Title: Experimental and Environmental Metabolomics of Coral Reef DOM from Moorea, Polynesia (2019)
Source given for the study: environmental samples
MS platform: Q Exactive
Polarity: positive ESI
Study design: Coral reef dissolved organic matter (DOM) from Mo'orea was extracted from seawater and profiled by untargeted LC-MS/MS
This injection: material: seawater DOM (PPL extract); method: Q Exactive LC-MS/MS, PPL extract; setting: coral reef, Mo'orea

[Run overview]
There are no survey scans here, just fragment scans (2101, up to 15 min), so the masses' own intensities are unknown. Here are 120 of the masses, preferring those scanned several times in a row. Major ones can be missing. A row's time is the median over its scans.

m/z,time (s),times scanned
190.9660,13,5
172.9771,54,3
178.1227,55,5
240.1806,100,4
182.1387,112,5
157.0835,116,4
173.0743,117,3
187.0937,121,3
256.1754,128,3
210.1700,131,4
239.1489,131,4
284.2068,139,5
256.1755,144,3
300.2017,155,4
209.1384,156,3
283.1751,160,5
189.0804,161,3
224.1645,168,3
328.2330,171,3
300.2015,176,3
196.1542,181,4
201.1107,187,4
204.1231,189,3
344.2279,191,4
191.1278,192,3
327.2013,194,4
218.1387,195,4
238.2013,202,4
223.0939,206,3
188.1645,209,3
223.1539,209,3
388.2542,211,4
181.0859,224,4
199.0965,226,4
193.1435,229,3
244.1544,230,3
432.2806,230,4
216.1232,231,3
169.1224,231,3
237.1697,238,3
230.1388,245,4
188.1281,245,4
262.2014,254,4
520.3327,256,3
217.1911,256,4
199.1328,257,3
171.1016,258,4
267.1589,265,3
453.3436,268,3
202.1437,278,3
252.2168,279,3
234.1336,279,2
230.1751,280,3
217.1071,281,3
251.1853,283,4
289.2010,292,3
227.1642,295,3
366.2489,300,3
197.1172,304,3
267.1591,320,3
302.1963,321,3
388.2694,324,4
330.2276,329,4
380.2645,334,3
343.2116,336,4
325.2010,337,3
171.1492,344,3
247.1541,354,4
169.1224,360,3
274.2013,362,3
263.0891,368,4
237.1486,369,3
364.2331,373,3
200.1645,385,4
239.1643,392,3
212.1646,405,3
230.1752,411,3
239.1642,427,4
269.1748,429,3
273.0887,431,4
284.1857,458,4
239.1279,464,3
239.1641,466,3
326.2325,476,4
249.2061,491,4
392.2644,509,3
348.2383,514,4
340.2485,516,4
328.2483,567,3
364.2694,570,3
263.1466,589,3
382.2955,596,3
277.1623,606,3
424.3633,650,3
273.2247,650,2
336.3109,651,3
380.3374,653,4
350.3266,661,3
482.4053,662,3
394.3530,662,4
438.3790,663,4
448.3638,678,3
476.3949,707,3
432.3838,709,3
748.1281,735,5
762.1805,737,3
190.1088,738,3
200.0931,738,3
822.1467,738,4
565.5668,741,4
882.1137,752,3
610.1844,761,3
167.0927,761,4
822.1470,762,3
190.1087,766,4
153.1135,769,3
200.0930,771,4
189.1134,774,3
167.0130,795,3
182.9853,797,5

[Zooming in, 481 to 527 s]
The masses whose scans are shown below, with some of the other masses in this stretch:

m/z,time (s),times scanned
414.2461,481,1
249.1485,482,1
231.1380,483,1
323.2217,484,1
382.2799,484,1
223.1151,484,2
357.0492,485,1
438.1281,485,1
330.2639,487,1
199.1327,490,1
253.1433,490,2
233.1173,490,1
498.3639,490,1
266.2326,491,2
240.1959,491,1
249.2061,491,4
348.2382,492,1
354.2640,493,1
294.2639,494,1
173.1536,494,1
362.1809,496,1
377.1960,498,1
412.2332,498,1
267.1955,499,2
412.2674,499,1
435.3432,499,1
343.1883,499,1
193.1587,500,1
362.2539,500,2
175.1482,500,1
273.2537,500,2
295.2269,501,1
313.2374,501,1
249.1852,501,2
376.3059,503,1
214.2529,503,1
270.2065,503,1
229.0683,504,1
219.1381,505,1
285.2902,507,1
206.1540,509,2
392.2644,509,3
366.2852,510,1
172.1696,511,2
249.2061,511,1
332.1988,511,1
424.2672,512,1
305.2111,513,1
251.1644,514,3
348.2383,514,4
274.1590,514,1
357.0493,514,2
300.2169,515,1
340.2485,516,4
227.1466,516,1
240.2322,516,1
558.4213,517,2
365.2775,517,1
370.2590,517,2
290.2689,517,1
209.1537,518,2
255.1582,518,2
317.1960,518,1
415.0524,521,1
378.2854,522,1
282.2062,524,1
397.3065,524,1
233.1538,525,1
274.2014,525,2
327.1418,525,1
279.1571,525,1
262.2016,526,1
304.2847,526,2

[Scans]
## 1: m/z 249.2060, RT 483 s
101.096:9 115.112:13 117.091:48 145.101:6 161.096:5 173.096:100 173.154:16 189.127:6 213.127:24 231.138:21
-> C13H29O4+; most likely C13H28O4 as [M+H]+. No structure assigned. Some main peaks are unassigned, so the spectrum may be mixed.

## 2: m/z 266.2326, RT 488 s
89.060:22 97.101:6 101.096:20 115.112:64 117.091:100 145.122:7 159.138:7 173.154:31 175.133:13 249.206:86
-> Comes out with scan 1, and together they fit one molecule, C13H28O4, as [M+H]+ there and [M+NH4]+ here. [M+NH4]+ of C13H28O4; a weak lead is Tri(propylene glycol) butyl ether, CCCCOCC(C)OCC(C)OCC(C)O or something close to it. Estimated probability 0.54. Class: Organooxygen compounds.
Peak assignments:
m/z 249.206 C13H29O4+ (NH3 lost)
m/z 173.154 C10H21O2+
m/z 145.122 C8H17O2+
m/z 117.091 C6H13O2+
m/z 115.112 C7H15O+
m/z 101.096 C6H13O+
m/z 97.101 C7H13+
m/z 89.060 C4H9O2+

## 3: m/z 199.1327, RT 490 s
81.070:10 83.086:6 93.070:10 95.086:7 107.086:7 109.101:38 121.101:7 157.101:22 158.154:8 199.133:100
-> C11H19O3+; most likely C11H18O3 as [M+H]+. No structure assigned. Estimated probability 0.89.
Peak assignments:
m/z 199.133 precursor
m/z 109.101 C8H13+ (C3H6O3 lost)
m/z 107.086 C8H11+ (C3H8O3 lost)
m/z 95.086 C7H11+ (C4H8O3 lost)
m/z 93.070 C7H9+ (C4H10O3 lost)
m/z 83.086 C6H11+ (C5H8O3 lost)
m/z 81.070 C6H9+ (C5H10O3 lost)

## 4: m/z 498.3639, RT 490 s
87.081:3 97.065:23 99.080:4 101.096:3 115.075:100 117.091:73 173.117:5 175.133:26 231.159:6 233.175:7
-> C24H52NO9+; most likely C24H48O9 as [M+NH4]+. No structure assigned. Estimated probability 0.76.
Peak assignments:
m/z 233.175 C12H25O4+
m/z 231.159 C12H23O4+
m/z 175.133 C9H19O3+
m/z 173.117 C9H17O3+
m/z 117.091 C6H13O2+
m/z 115.075 C6H11O2+
m/z 97.065 C6H9O+

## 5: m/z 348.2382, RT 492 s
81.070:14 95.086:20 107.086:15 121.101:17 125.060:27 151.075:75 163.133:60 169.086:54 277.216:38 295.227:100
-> C17H34NO6+; most likely C17H30O6 as [M+NH4]+. No structure assigned. Estimated probability 0.90.
Peak assignments:
m/z 169.086 C9H13O3+
m/z 163.133 C8H19O3+ (C9H15NO3 lost)
m/z 151.075 C9H11O2+
m/z 125.060 C7H9O2+
m/z 107.086 C8H11+
m/z 95.086 C7H11+
m/z 81.070 C6H9+

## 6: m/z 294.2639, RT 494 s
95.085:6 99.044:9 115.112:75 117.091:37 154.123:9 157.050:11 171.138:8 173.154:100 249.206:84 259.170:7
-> C15H36NO4+; most likely C15H32O4 as [M+NH4]+. No structure assigned. Estimated probability 0.88.
Peak assignments:
m/z 249.206 C13H29O4+ (C2H7N lost)
m/z 154.123 C9H16NO+
m/z 117.091 C6H13O2+
m/z 115.112 C7H15O+
m/z 99.044 C5H7O2+
m/z 95.085 C7H11+
Possible structures for C15H32O4 [M+NH4]+ (probability):
0.11 1-[2-[2-(2-ethoxypropoxy)propoxy]propoxy]butane, CCCCOCC(C)OCC(C)OCC(C)OCC
0.89 other

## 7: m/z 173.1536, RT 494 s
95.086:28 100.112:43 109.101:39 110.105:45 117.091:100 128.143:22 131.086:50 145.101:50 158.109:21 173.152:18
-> C10H21O2+; most likely C10H20O2 as [M+H]+. No structure assigned.

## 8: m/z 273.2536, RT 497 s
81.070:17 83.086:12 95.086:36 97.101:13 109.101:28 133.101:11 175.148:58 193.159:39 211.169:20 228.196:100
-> Losses from the precursor: C2H7N to 228.196. Small ions: 109.101 C8H13+, 97.101 C7H13+, 95.086 C7H11+, 83.086 C6H11+, 81.070 C6H9+. Ranked ion formulas (unconfirmed): C15H33N2O2+ 0.15. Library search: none.

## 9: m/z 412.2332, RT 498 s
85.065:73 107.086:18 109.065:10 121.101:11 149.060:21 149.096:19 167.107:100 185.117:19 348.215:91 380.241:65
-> C21H34NO7+; most likely C21H30O7 as [M+NH4]+. No structure assigned. Estimated probability 0.84.
Peak assignments:
m/z 185.117 C10H17O3+
m/z 167.107 C10H15O2+
m/z 149.096 C10H13O+
m/z 149.060 C9H9O2+
m/z 109.065 C7H9O+
m/z 107.086 C8H11+
m/z 85.065 C5H9O+

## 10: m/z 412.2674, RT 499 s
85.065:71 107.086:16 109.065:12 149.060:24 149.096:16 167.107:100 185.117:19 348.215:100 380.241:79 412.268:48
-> Best ion formula, uncertain: C20H39NNaO6+. This ion alone may not settle the call. Estimated probability 0.54.
Peak assignments:
m/z 412.268 precursor
m/z 380.241 C19H35NNaO5+ (CH4O lost)
m/z 185.117 C10H17O3+
m/z 167.107 C10H15O2+
m/z 149.096 C10H13O+
m/z 149.060 C9H9O2+
m/z 109.065 C7H9O+
m/z 107.086 C8H11+
m/z 85.065 C5H9O+

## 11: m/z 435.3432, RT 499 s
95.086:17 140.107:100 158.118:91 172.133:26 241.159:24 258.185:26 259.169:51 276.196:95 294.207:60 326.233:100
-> Small ions: 172.133 C9H18NO2+, 158.118 C8H16NO2+, 140.107 C8H14NO+, 95.086 C7H11+. No formula scored well. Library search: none.

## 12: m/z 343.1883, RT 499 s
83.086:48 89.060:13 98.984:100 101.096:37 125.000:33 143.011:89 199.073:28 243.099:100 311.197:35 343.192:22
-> [M+H]+ of C14H31O7P; best candidate, uncertain: bis(2-butoxyethyl) 2-hydroxyethyl phosphate, CCCCOCCOP(=O)(OCCO)OCCOCCCC. Estimated probability 0.61. Class: Organic phosphoric acids and derivatives.
Peak assignments:
m/z 343.192 precursor
m/z 243.099 C8H20O6P+ (C6H12O lost)
m/z 199.073 C6H16O5P+ (C8H16O2 lost)
m/z 143.011 C2H8O5P+
m/z 125.000 C2H6O4P+
m/z 101.096 C6H13O+
m/z 98.984 H4O4P+
m/z 89.060 C4H9O2+
m/z 83.086 C6H11+
Possible structures for C14H31O7P [M+H]+ (probability):
0.61 bis(2-butoxyethyl) 2-hydroxyethyl phosphate, CCCCOCCOP(=O)(OCCO)OCCOCCCC
0.05 CCCCOCCOCCOP(=O)(O)OCCOCCCC (in silico)
0.34 other

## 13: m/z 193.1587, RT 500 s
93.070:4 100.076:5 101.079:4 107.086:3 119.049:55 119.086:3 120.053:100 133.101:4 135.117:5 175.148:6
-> Composition C13H21O+; not identified further. May be an in-source fragment. Some main peaks are unassigned, so the spectrum may be mixed.

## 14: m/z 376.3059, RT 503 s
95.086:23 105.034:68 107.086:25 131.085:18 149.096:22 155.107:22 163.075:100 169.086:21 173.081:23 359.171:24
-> C20H42NO5+; most likely C20H38O5 as [M+NH4]+. No structure assigned. A better scan would help confirm this. Estimated probability 0.75.
Peak assignments:
m/z 173.081 C8H13O4+
m/z 169.086 C9H13O3+
m/z 163.075 C10H11O2+
m/z 155.107 C9H15O2+
m/z 149.096 C10H13O+
m/z 131.085 C10H11+
m/z 107.086 C8H11+
m/z 105.034 C7H5O+
m/z 95.086 C7H11+

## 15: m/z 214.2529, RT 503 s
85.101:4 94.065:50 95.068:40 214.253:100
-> Composition C14H32N+; not identified further.

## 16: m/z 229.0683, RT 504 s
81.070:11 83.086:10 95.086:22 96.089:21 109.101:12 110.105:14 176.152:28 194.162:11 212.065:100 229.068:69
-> Best ion formula, uncertain: C14H13OS+. Estimated probability 0.65.
Peak assignments:
m/z 229.068 precursor
m/z 212.065 C14H12S+•
m/z 81.070 C6H9+ (C8H4OS lost)

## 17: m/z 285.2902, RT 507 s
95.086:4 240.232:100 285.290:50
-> [M+H]+ of C17H36N2O; probably N-[3-(Dimethylamino)propyl]dodecanamide, CCCCCCCCCCCC(=O)NCCCN(C)C or a near isomer. Estimated probability 0.76.
Peak assignments:
m/z 285.290 precursor
m/z 240.232 C15H30NO+ (C2H7N lost)

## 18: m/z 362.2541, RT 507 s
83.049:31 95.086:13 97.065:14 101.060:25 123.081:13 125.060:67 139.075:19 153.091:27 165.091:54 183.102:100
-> C18H36NO6+; most likely C18H32O6 as [M+NH4]+. No structure assigned. Estimated probability 0.90.
Peak assignments:
m/z 183.102 C10H15O3+
m/z 165.091 C10H13O2+
m/z 153.091 C9H13O2+
m/z 139.075 C8H11O2+
m/z 125.060 C7H9O2+
m/z 123.081 C8H11O+
m/z 101.060 C5H9O2+
m/z 97.065 C6H9O+
m/z 95.086 C7H11+
m/z 83.049 C5H7O+

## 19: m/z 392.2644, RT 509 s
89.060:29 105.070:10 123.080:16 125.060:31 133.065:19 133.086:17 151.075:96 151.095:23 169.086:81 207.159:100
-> C19H38NO7+; most likely C19H34O7 as [M+NH4]+. No structure assigned. Estimated probability 0.98.
Peak assignments:
m/z 207.159 C10H23O4+ (C9H15NO3 lost)
m/z 169.086 C9H13O3+
m/z 151.075 C9H11O2+
m/z 133.086 C6H13O3+
m/z 133.065 C9H9O+
m/z 125.060 C7H9O2+
m/z 123.080 C8H11O+
m/z 105.070 C8H9+
m/z 89.060 C4H9O2+

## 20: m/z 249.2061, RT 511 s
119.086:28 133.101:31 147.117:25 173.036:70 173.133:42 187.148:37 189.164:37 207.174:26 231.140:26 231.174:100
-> Best ion formula, uncertain: C13H29O4+. A better scan would help confirm this.

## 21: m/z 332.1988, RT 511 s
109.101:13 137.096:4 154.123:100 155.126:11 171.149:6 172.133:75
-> Small ions: 172.133 C9H18NO2+, 171.149 C9H19N2O+, 154.123 C9H16NO+, 109.101 C8H13+. Ranked ion formulas (unconfirmed): C16H31NO4P+ 0.14. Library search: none.

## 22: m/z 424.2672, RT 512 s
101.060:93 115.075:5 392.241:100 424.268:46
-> C21H39NNaO6+; most likely C21H39NO6 as [M+Na]+. No structure assigned. Estimated probability 0.93.
Peak assignments:
m/z 424.268 precursor
m/z 392.241 C20H35NNaO5+ (CH4O lost)
m/z 115.075 C6H11O2+
m/z 101.060 C5H9O2+

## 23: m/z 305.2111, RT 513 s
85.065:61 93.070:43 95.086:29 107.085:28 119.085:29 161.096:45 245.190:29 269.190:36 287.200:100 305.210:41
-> C19H29O3+; most likely C19H28O3 as [M+H]+. No structure assigned. Estimated probability 0.77.
Peak assignments:
m/z 305.210 precursor
m/z 287.200 C19H27O2+ (H2O lost)
m/z 269.190 C19H25O+ (2 H2O lost)
m/z 245.190 C17H25O+ (C2H4O2 lost)
m/z 161.096 C11H13O+ (C8H16O2 lost)
m/z 119.085 C9H11+ (C10H18O3 lost)
m/z 107.085 C8H11+ (C11H18O3 lost)
m/z 95.086 C7H11+
m/z 93.070 C7H9+
m/z 85.065 C5H9O+

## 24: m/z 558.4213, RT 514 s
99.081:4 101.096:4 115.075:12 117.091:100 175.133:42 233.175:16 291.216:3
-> [M+NH4]+ of C27H56O10; best candidate, uncertain: PPG (9), CC(O)COC(C)COC(C)COC(C)COC(C)COC(C)COC(C)COC(C)COC(C)CO. Estimated probability 0.67. Class: Organooxygen compounds.
Peak assignments:
m/z 233.175 C12H25O4+
m/z 175.133 C9H19O3+
m/z 117.091 C6H13O2+
m/z 115.075 C6H11O2+
m/z 99.081 C6H11O+
Possible structures for C27H56O10 [M+NH4]+ (probability):
0.67 PPG (9), CC(O)COC(C)COC(C)COC(C)COC(C)COC(C)COC(C)COC(C)COC(C)CO
0.33 other

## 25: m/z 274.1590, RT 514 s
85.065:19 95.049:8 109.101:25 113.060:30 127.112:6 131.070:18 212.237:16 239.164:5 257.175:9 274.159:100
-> Best ion formula, uncertain: C20H20N+. This spectrum alone may not be enough to confirm it.

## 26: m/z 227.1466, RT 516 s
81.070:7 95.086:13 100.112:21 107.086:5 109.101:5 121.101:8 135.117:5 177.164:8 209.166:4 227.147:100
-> C13H23OS+; most likely C13H22OS as [M+H]+. No structure assigned. A better scan would help confirm this. Estimated probability 0.82.
Peak assignments:
m/z 227.147 precursor
m/z 177.164 C13H21+ (H2OS lost)
m/z 135.117 C10H15+ (C3H8OS lost)
m/z 109.101 C8H13+ (C5H10OS lost)
m/z 107.086 C8H11+ (C5H12OS lost)
m/z 95.086 C7H11+ (C6H12OS lost)
m/z 81.070 C6H9+ (C7H14OS lost)

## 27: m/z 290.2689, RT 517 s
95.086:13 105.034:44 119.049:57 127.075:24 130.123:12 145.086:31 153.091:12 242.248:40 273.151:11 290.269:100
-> Composition C16H36NO3+; not identified further. Estimated probability 0.91.
Peak assignments:
m/z 290.269 precursor
m/z 242.248 C15H32NO+ (CH4O2 lost)
m/z 145.086 C7H13O3+
m/z 130.123 C7H16NO+ (C9H20O2 lost)
m/z 127.075 C7H11O2+
m/z 95.086 C7H11+
Possible structures for C16H36NO3 [M]+ (probability):
0.14 dodecyl-hydroxy-bis(2-hydroxyethyl)azanium, CCCCCCCCCCCC[N+](O)(CCO)CCO
0.86 other

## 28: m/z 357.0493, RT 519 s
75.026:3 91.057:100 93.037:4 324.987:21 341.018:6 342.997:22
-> Ranked ion formulas (unconfirmed): C15H18ClN2O2S2+ 0.78. Top candidate: [M+H]+ of C15H17ClN2O2S2. If C15H18ClN2O2S2+: assigned ions: 341.018 C14H14ClN2O2S2+, 91.057 C4H11S+. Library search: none.

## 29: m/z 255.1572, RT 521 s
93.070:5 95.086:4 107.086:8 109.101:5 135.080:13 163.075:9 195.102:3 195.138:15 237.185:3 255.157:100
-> C12H24NaO4+; most likely C12H24O4 as [M+Na]+. No structure assigned. Estimated probability 0.73.
Peak assignments:
m/z 255.157 precursor
m/z 195.138 C12H19O2+
m/z 135.080 C9H11O+
m/z 109.101 C8H13+
m/z 107.086 C8H11+
m/z 95.086 C7H11+
m/z 93.070 C7H9+

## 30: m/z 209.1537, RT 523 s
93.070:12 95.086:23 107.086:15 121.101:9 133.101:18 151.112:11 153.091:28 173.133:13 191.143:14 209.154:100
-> Composition C13H21O2+; not identified further. Estimated probability 1.00.
Peak assignments:
m/z 209.154 precursor
m/z 191.143 C13H19O+ (H2O lost)
m/z 173.133 C13H17+ (2 H2O lost)
m/z 153.091 C9H13O2+ (C4H8 lost)
m/z 151.112 C10H15O+ (C3H6O lost)
m/z 133.101 C10H13+ (C3H8O2 lost)
m/z 107.086 C8H11+ (C5H10O2 lost)
m/z 95.086 C7H11+ (C6H10O2 lost)
m/z 93.070 C7H9+ (C6H12O2 lost)

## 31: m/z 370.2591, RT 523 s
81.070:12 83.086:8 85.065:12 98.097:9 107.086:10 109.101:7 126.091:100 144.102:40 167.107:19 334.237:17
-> Composition C20H36NO5+; not identified further. Estimated probability 0.97.
Peak assignments:
m/z 334.237 C20H32NO3+ (2 H2O lost)
m/z 167.107 C10H15O2+
m/z 144.102 C7H14NO2+
m/z 126.091 C7H12NO+
m/z 109.101 C8H13+
m/z 107.086 C8H11+
m/z 98.097 C6H12N+
m/z 85.065 C5H9O+
m/z 83.086 C6H11+
m/z 81.070 C6H9+

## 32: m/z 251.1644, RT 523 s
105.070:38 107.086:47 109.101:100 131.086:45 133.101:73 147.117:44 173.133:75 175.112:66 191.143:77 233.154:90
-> C15H23O3+; most likely C15H22O3 as [M+H]+. No structure assigned. Estimated probability 0.88.
Peak assignments:
m/z 233.154 C15H21O2+ (H2O lost)
m/z 191.143 C13H19O+ (C2H4O2 lost)
m/z 175.112 C12H15O+ (C3H8O2 lost)
m/z 173.133 C13H17+ (C2H6O3 lost)
m/z 147.117 C11H15+ (C4H8O3 lost)
m/z 133.101 C10H13+ (C5H10O3 lost)
m/z 131.086 C10H11+ (C5H12O3 lost)
m/z 109.101 C8H13+ (C7H10O3 lost)
m/z 107.086 C8H11+ (C7H12O3 lost)
m/z 105.070 C8H9+ (C7H14O3 lost)

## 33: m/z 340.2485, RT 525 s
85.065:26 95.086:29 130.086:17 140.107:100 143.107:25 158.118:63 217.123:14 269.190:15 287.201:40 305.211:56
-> Composition C19H34NO4+; not identified further. Estimated probability 0.97.
Peak assignments:
m/z 305.211 C19H29O3+ (H2O + NH3 lost)
m/z 287.201 C19H27O2+ (2 H2O + NH3 lost)
m/z 269.190 C19H25O+
m/z 158.118 C8H16NO2+ (C11H18O2 lost)
m/z 143.107 C8H15O2+ (C11H19NO2 lost)
m/z 95.086 C7H11+
m/z 85.065 C5H9O+

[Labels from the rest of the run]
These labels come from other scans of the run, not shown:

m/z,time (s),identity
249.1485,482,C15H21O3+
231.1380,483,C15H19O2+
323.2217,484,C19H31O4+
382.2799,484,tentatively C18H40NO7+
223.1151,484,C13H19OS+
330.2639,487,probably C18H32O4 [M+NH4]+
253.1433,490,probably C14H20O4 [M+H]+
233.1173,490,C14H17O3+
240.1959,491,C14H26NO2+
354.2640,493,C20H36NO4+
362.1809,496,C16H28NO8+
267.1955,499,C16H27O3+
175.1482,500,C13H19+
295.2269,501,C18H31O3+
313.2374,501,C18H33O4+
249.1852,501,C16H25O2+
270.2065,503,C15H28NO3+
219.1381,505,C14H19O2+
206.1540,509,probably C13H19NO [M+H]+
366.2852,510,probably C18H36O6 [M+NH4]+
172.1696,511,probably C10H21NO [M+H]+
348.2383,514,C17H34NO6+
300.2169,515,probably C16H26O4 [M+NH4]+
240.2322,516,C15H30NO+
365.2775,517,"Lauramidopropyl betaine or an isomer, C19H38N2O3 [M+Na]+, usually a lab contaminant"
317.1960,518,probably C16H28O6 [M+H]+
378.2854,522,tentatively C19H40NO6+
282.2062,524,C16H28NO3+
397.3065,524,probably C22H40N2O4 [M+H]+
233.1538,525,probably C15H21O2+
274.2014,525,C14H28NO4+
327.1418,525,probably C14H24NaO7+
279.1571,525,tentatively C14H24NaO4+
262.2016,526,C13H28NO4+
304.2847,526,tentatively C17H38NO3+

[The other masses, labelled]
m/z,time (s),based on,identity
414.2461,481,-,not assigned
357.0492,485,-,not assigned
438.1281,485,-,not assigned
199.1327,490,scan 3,probably C11H18O3 [M+H]+
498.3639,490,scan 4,probably C24H48O9 [M+NH4]+
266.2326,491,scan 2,"tentatively Tri(propylene glycol) butyl ether or an isomer, C13H28O4 [M+NH4]+, usually a lab contaminant"
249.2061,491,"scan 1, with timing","probably [M+H]+ of the molecule that gives 266.2326 (tentatively Tri(propylene glycol) butyl ether or an isomer), usually a lab contaminant"
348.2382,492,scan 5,probably C17H30O6 [M+NH4]+
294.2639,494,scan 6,probably C15H32O4 [M+NH4]+
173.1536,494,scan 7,probably C10H20O2 [M+H]+
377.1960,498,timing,probably [M+H-H2O]+ of the molecule that gives 412.2332 (C21H30O7)
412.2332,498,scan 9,probably C21H30O7 [M+NH4]+
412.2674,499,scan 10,tentatively C20H39NNaO6+
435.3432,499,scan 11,not assigned
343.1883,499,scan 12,"tentatively bis(2-butoxyethyl) 2-hydroxyethyl phosphate, C14H31O7P [M+H]+, usually a lab contaminant"
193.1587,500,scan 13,probably C13H21O+ (the spectrum may be mixed)
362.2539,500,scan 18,probably C18H32O6 [M+NH4]+
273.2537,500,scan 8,not assigned
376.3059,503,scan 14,probably C20H38O5 [M+NH4]+
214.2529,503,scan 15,probably C14H32N+
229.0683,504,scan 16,tentatively C14H13OS+
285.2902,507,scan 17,"likely N-[3-(Dimethylamino)propyl]dodecanamide or an isomer, C17H36N2O [M+H]+, usually a lab contaminant"
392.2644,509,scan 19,probably C19H34O7 [M+NH4]+
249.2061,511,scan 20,tentatively C13H29O4+
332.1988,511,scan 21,not assigned
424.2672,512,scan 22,probably C21H39NO6 [M+Na]+
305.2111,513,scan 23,probably C19H28O3 [M+H]+
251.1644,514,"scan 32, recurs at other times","probably C15H22O3 [M+H]+ (perhaps background, or a peak's tail)"
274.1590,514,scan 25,tentatively C20H20N+
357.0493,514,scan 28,not assigned
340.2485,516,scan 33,C19H34NO4+
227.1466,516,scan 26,probably C13H22OS [M+H]+
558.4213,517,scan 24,"tentatively PPG (9), C27H56O10 [M+NH4]+, usually a lab contaminant"
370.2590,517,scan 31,C20H36NO5+
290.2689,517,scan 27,C16H36NO3+
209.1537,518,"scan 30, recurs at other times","C13H21O2+ (perhaps background, or a peak's tail)"
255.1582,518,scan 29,probably C12H24O4 [M+Na]+
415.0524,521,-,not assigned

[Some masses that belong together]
- At 491 s, 2 masses probably come from one molecule, tentatively Tri(propylene glycol) butyl ether or an isomer (C13H28O4), usually a lab contaminant: 266.2326 [M+NH4]+ and 249.2061 [M+H]+.
- At 498 s, 2 masses probably come from one molecule, C21H30O7: 412.2332 [M+NH4]+ and 377.1960 [M+H-H2O]+.